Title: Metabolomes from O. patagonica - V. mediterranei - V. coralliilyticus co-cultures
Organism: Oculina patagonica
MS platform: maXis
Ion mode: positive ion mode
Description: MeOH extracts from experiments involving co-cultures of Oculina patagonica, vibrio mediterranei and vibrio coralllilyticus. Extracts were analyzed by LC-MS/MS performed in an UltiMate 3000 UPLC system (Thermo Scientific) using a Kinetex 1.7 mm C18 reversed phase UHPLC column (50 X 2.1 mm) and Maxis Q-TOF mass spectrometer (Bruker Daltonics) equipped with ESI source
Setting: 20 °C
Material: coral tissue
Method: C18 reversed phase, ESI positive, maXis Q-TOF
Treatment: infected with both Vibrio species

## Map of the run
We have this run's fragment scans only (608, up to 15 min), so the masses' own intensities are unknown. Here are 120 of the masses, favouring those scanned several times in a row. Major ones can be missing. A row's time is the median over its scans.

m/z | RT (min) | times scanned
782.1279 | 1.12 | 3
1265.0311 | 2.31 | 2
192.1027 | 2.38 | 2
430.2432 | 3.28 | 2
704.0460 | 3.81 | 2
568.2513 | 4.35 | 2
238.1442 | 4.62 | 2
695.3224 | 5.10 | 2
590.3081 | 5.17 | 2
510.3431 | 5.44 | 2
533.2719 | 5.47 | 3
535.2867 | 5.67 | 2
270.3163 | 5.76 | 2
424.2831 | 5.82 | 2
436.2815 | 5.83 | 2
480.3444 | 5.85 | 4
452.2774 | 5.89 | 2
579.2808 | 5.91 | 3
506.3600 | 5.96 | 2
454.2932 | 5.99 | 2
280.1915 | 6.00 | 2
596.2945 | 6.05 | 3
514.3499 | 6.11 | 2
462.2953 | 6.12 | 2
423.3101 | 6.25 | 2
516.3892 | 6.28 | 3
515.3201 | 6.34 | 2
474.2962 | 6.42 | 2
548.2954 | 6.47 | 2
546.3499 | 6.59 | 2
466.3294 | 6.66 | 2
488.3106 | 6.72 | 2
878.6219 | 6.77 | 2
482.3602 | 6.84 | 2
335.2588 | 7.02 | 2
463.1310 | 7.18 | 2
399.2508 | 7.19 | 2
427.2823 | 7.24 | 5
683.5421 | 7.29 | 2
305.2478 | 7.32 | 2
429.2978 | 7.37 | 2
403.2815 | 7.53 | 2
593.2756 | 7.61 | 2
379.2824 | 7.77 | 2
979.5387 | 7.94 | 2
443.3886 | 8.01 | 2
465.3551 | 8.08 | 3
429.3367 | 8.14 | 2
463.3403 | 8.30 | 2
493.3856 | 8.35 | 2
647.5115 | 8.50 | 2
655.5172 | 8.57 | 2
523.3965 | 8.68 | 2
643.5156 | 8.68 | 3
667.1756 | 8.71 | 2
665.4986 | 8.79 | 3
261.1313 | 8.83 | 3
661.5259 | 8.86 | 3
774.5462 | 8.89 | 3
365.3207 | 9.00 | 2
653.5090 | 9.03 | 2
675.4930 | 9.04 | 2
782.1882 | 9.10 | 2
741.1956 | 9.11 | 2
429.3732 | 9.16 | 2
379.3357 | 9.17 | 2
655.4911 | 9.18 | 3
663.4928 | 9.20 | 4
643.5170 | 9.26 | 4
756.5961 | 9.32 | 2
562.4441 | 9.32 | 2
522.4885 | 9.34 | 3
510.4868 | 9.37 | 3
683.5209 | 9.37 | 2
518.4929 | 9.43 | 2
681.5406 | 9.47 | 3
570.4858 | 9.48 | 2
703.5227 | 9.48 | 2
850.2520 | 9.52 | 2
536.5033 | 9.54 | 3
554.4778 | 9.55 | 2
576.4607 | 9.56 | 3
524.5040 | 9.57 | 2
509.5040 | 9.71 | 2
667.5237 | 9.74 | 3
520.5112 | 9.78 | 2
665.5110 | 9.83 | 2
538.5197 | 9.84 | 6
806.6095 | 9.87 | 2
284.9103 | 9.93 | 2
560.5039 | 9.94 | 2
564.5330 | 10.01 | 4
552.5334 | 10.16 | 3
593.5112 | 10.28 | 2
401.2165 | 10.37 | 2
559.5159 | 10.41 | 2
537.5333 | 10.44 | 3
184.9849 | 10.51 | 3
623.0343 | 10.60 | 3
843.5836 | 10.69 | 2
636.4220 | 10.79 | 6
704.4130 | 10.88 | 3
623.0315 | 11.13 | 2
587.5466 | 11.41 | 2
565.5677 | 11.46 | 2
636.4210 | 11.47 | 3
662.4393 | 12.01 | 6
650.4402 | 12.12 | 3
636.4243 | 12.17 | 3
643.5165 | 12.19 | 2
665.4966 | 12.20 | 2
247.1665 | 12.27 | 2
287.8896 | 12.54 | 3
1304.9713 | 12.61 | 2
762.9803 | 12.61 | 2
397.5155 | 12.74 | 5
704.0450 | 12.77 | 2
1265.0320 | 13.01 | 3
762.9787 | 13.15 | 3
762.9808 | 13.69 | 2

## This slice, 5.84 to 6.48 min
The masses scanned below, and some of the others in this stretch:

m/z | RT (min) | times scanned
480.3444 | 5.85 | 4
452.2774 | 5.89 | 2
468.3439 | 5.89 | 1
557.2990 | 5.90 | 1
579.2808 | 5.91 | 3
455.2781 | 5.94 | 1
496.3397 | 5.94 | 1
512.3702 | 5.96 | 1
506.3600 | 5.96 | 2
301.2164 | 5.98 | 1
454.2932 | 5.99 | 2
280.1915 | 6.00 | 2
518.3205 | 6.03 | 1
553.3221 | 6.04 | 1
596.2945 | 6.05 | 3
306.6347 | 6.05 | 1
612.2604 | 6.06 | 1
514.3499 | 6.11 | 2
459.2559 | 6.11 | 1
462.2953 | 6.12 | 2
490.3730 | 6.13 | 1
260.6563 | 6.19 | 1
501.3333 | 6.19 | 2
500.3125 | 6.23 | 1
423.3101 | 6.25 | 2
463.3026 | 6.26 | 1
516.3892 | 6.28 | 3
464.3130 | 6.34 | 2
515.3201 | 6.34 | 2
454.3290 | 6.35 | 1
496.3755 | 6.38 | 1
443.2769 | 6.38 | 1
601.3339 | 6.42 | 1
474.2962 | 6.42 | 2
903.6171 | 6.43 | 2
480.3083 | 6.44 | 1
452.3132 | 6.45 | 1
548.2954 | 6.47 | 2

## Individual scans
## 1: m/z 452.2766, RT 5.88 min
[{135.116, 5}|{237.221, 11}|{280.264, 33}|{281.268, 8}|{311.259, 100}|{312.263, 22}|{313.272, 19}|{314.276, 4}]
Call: LPE 16:1, C21H42NO7P, [M+H]+; lysophosphatidylethanolamine by its class-specific fragments.
Peak formulas, by exact mass:
  313.272: C19H37O3+
  311.259: C19H35O3+
  280.264: C18H34NO+
  237.221: C16H29O+
  135.116: C10H15+

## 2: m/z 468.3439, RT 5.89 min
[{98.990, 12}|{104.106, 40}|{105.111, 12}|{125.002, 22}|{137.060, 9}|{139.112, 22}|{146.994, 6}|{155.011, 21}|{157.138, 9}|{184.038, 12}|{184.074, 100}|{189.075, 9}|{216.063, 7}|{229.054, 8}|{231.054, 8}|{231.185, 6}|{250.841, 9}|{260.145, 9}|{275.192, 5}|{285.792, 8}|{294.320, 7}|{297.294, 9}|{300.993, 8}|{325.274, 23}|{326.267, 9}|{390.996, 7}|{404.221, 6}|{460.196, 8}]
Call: A weak lead: LPC O-15:0, C23H50NO6P, [M+H]+.
Peak formulas, by exact mass:
  325.274: C20H37O3+
  216.063: C5H15NO6P+
  184.074: C5H15NO4P+
  155.011: C3H8O5P+
  139.112: C9H15O+
  137.060: C8H9O2+
  104.106: C5H14NO+

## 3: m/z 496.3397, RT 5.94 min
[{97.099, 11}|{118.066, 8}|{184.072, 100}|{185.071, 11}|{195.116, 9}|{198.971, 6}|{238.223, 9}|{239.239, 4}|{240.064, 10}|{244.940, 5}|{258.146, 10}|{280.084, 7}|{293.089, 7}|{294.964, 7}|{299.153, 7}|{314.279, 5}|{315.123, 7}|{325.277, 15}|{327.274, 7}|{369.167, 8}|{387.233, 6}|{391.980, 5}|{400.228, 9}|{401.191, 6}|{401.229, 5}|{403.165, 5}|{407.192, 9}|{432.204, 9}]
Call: Best ion formula, uncertain: C24H51NO7P+. Class: Glycerophospholipids.
Peak formulas, by exact mass:
  258.146: C9H25NO5P+
  240.064: C7H15NO6P+
  239.239: C16H31O+
  118.066: C8H8N+

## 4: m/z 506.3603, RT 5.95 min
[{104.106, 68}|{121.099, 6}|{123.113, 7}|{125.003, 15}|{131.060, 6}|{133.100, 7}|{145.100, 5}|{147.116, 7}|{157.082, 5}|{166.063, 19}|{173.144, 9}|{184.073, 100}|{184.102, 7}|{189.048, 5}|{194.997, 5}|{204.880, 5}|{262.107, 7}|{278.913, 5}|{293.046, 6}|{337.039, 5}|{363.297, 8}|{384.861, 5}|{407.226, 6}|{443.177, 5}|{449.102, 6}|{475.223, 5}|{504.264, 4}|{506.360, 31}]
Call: Composition C26H53NO6P+; not identified further. Class: Glycerophospholipids.
Peak formulas, by exact mass:
  506.360: C26H53NO6P+ precursor
  184.073: C5H15NO4P+
  166.063: C5H13NO3P+
  147.116: C11H15+
  145.100: C11H13+
  104.106: C5H14NO+

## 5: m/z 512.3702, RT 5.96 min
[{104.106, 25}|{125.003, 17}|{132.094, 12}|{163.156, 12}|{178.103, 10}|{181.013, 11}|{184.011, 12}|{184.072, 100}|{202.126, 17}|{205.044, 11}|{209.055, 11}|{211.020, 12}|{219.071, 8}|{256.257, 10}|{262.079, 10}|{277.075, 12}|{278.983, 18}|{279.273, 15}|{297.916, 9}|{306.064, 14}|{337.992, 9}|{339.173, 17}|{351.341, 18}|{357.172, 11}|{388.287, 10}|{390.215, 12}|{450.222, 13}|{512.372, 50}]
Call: Best ion formula, uncertain: C25H55NO7P+.

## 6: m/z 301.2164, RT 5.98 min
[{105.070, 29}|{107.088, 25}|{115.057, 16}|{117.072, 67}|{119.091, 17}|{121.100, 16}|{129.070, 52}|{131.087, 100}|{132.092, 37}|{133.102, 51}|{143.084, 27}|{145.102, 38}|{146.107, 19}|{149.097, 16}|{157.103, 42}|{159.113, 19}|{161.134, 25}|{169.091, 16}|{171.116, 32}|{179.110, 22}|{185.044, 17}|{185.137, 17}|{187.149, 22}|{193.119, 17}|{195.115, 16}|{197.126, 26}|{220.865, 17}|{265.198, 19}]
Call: Fragments with one fitting formula: 157.103 C12H13+, 145.102 C11H13+, 133.102 C10H13+, 129.070 C10H9+, 105.070 C8H9+. No confident formula. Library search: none.

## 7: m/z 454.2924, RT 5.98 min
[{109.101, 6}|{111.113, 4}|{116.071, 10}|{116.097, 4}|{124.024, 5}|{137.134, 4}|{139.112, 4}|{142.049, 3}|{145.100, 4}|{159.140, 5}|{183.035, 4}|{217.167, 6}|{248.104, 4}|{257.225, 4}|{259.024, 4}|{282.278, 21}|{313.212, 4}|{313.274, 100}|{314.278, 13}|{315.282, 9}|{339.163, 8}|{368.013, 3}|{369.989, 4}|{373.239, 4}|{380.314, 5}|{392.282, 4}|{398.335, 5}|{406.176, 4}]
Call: Lipid: LPE 16:0 (C21H44NO7P, [M+H]+).
Peak formulas, by exact mass:
  313.274: C19H37O3+
  313.212: C14H34O5P+
  282.278: C18H36NO+
  248.104: C10H19NO4P+
  145.100: C11H13+
  116.071: C5H10NO2+
  109.101: C8H13+

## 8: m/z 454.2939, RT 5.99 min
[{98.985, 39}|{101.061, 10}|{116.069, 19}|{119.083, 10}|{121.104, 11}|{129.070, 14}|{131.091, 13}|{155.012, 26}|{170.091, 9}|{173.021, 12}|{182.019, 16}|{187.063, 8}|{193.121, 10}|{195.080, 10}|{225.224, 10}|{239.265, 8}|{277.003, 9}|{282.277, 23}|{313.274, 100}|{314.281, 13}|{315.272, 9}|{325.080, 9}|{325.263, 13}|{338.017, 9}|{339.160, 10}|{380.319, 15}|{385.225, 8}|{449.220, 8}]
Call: lysophosphatidylethanolamine; LPE 16:0; C21H44NO7P; [M+H]+.
Peak formulas, by exact mass:
  339.160: C14H28O7P+
  313.274: C19H37O3+
  195.080: C14H11O+
  193.121: C12H17O2+
  173.021: C3H10O6P+
  129.070: C10H9+
  116.069: C5H10NO2+
  98.985: H4O4P+

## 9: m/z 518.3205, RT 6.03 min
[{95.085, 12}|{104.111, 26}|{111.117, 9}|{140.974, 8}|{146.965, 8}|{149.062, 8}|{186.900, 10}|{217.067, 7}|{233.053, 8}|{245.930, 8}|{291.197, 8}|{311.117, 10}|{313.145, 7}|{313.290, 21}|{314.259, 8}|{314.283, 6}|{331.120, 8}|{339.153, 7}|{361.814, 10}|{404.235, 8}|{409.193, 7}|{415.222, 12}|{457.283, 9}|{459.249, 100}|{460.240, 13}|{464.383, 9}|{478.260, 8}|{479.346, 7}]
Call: A weak lead: LPC 16:0, C24H50NO7P, [M+Na]+.
Peak formulas, by exact mass:
  459.249: C21H41NaO7P+ (C3H9N lost)
  415.222: C19H37NaO6P+
  339.153: C12H29NaO7P+
  313.290: C23H37+
  111.117: C8H15+
  95.085: C7H11+

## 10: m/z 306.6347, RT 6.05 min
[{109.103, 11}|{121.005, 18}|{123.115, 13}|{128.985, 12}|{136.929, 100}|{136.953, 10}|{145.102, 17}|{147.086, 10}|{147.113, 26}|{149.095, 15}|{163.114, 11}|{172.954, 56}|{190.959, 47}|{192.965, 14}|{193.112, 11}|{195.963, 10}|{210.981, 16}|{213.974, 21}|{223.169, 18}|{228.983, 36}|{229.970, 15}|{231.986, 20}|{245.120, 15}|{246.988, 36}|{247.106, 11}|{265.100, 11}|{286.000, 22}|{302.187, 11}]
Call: No confident formula. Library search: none.

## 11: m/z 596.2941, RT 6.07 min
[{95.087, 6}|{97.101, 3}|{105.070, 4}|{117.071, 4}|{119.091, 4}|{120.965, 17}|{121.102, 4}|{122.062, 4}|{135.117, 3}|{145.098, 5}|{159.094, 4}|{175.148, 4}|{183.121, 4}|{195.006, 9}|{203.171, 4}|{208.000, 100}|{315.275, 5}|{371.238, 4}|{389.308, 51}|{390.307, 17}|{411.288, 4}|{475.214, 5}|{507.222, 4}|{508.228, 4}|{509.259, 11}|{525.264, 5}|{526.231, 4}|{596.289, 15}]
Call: Best ion formula, uncertain: C28H48NNaO9P+.
Peak formulas, by exact mass:
  596.289: C28H48NNaO9P+ precursor
  525.264: C27H42O8P+
  389.308: C25H41O3+
  105.070: C8H9+
  95.087: C7H11+

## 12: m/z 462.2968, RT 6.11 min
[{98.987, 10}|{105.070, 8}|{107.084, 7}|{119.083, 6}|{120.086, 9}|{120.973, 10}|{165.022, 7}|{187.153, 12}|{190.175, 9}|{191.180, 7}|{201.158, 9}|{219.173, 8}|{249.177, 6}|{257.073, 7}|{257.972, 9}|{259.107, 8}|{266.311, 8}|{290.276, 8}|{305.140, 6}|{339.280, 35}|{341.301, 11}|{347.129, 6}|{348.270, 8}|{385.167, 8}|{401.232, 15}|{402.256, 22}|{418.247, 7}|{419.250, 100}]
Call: Best ion formula, uncertain: C23H45NO6P+. Another ion of the same compound would help confirm this. Some main peaks are unassigned, so the spectrum may be mixed.

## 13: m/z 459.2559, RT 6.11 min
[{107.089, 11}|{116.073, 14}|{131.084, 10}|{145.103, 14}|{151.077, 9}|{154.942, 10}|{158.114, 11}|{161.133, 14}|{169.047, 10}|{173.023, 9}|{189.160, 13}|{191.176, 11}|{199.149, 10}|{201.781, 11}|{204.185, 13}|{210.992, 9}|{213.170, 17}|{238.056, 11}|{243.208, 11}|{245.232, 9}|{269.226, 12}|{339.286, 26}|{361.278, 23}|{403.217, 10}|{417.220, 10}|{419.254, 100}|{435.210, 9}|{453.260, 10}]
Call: Neutral losses: H3PO4 to 361.278. Fragments with one fitting formula: 161.133 C12H17+. No confident formula. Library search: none.

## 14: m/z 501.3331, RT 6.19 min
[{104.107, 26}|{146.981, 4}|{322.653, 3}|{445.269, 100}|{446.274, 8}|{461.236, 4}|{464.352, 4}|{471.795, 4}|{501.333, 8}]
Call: Neutral losses: C4H8 to 445.269. Fragments with one fitting formula: 104.107 C5H14NO+. Formula candidates: C29H45N2O5+ 0.14. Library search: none.

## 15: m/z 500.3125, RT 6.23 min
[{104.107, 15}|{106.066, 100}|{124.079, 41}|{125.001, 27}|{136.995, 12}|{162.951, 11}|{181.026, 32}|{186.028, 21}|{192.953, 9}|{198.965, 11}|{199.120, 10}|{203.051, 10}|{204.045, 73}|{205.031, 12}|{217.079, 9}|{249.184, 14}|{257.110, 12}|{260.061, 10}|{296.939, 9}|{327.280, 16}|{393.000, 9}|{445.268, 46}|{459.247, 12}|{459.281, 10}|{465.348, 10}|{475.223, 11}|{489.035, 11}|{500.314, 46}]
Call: Fragments with one fitting formula: 106.066 C7H8N+, 104.107 C5H14NO+. No confident formula. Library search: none.

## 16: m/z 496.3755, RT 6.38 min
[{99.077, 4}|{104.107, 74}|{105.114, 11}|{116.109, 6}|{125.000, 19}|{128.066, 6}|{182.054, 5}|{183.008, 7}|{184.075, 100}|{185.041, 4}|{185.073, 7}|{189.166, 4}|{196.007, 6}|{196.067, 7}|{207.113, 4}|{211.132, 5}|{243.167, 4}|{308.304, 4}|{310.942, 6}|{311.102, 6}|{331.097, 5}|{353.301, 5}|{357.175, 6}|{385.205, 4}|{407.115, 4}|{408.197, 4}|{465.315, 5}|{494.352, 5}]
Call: Composition C25H55NO6P+; not identified further.

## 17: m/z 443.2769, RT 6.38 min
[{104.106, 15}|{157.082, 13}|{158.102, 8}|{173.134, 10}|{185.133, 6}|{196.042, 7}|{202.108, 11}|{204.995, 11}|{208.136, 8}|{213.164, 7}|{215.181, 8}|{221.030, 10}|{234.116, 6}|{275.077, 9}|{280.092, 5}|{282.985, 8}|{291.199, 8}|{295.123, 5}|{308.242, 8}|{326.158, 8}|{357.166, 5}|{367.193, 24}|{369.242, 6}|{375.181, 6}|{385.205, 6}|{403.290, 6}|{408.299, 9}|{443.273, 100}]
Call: Best ion formula, uncertain: C25H40NaO5+. Another ion of the same compound would help confirm this.

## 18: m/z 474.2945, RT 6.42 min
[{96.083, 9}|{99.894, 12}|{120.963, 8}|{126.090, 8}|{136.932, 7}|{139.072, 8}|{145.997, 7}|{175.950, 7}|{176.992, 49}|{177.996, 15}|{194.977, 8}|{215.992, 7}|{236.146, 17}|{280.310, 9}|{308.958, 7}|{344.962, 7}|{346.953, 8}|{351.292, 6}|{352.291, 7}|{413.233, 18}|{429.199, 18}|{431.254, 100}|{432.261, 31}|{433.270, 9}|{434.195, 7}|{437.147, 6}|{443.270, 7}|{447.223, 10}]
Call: Best ion formula, uncertain: C22H46NNaO6P+.
Peak formulas, by exact mass:
  431.254: C20H41NaO6P+ (C2H5N lost)
  176.992: C3H7NaO5P+
  145.997: C2H6NNaO3P+
  139.072: C6H12NaO2+

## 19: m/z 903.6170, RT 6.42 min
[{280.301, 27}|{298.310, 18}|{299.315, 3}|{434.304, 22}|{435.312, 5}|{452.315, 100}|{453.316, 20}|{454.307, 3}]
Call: A weak lead: LPE O-17:1, C22H46NO6P, [2M+H]+. Another ion of the same compound would help confirm this.
Peak formulas, by exact mass:
  298.310: C19H40NO+
  280.301: C19H38N+

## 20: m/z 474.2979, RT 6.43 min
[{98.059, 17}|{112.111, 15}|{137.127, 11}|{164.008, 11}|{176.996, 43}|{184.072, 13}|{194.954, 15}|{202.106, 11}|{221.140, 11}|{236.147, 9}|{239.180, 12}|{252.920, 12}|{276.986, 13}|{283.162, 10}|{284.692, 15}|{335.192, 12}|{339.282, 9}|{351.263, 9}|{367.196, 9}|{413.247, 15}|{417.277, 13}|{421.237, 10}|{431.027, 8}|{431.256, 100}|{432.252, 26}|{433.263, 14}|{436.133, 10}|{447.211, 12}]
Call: Appears at about the same time as scan 19, and together they fit one molecule, C22H46NO6P, as [2M+H]+ there and [M+Na]+ here. The ion is then C22H46NNaO6P+.
Peak formulas, by exact mass:
  432.252: C19H40NNaO6P+ (C3H6 lost)
  431.256: C20H41NaO6P+ (C2H5N lost)
  239.180: C18H23+
  164.008: C2H8NNaO4P+
  112.111: C7H14N+
  98.059: C3H9NNaO+

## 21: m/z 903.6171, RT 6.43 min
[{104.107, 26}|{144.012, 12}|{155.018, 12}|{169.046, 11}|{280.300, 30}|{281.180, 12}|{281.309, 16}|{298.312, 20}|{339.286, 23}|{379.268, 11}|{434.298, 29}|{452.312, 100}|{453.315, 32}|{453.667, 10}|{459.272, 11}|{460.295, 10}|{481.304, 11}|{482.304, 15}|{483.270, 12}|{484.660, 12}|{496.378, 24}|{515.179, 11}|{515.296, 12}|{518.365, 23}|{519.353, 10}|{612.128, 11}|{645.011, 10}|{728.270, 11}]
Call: A weak lead: LPE O-17:1, C22H46NO6P, [2M+H]+. Another ion of the same compound would help confirm this.
Peak formulas, by exact mass:
  452.312: C22H47NO6P+
  298.312: C19H40NO+
  280.300: C19H38N+
  169.046: C3H9N2O6+
  104.107: C5H14NO+

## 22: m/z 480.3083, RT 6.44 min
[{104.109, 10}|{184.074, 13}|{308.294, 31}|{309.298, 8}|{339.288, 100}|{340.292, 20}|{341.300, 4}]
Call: Composition C23H47NO7P+; not identified further.
Peak formulas, by exact mass:
  339.288: C21H39O3+
  308.294: C20H38NO+
  184.074: C5H15NO4P+

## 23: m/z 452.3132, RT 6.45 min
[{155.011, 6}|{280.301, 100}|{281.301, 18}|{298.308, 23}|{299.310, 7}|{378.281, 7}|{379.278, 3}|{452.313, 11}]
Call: Appears at about the same time as scan 19, and the two masses fit one molecule, C22H46NO6P, as [2M+H]+ there and [M+H]+ here. A weak lead: LPE O-17:1, C22H46NO6P, [M+H]+.
Peak formulas, by exact mass:
  452.313: C22H47NO6P+ precursor
  298.308: C19H40NO+
  280.301: C19H38N+
  155.011: C3H8O5P+

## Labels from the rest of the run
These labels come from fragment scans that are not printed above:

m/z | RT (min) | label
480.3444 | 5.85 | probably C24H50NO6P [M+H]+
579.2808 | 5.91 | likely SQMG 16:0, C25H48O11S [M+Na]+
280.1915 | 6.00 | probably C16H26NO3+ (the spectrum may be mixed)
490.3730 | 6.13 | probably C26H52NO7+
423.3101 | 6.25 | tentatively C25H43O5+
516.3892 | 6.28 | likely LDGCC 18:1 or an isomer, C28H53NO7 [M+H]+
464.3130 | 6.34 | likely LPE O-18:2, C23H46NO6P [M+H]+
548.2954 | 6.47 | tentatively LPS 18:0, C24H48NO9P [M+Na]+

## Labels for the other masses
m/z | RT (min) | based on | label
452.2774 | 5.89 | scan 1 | LPE 16:1, C21H42NO7P [M+H]+
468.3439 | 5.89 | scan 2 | tentatively LPC O-15:0, C23H50NO6P [M+H]+
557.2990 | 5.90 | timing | probably [M+H]+ of the molecule that gives 579.2808 (likely SQMG 16:0)
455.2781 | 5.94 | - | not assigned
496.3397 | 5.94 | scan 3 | tentatively C24H51NO7P+
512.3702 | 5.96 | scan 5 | tentatively C25H55NO7P+
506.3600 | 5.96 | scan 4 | C26H53NO6P+
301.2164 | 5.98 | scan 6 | not assigned
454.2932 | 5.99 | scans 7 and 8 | LPE 16:0, C21H44NO7P [M+H]+
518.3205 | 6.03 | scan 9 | tentatively LPC 16:0, C24H50NO7P [M+Na]+
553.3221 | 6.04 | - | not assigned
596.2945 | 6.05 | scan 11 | tentatively C28H48NNaO9P+
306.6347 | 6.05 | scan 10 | not assigned
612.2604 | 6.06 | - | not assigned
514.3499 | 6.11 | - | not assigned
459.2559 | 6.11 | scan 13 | not assigned
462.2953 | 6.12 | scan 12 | tentatively C23H45NO6P+ (the spectrum may be mixed)
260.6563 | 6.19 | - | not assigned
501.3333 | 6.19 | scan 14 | not assigned
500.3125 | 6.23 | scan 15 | not assigned
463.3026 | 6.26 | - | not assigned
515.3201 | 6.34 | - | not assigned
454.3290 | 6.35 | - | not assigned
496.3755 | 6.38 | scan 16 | probably C25H55NO6P+
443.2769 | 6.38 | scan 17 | tentatively C25H40NaO5+
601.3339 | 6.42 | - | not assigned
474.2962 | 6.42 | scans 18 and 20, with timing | probably [M+Na]+ of the molecule that gives 452.3132 (tentatively LPE O-17:1)
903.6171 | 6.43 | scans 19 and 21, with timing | probably [2M+H]+ of the molecule that gives 452.3132 (tentatively LPE O-17:1)
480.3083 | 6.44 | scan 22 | C23H47NO7P+
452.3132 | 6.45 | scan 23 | tentatively LPE O-17:1, C22H46NO6P [M+H]+

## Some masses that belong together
- At 5.91 min, 2 masses probably come from one molecule, likely SQMG 16:0 (C25H48O11S): 579.2808 [M+Na]+ and 557.2990 [M+H]+.
- At 6.45 min, 3 masses probably come from one molecule, tentatively LPE O-17:1 (C22H46NO6P): 452.3132 [M+H]+, 474.2962 [M+Na]+ and 903.6171 [2M+H]+.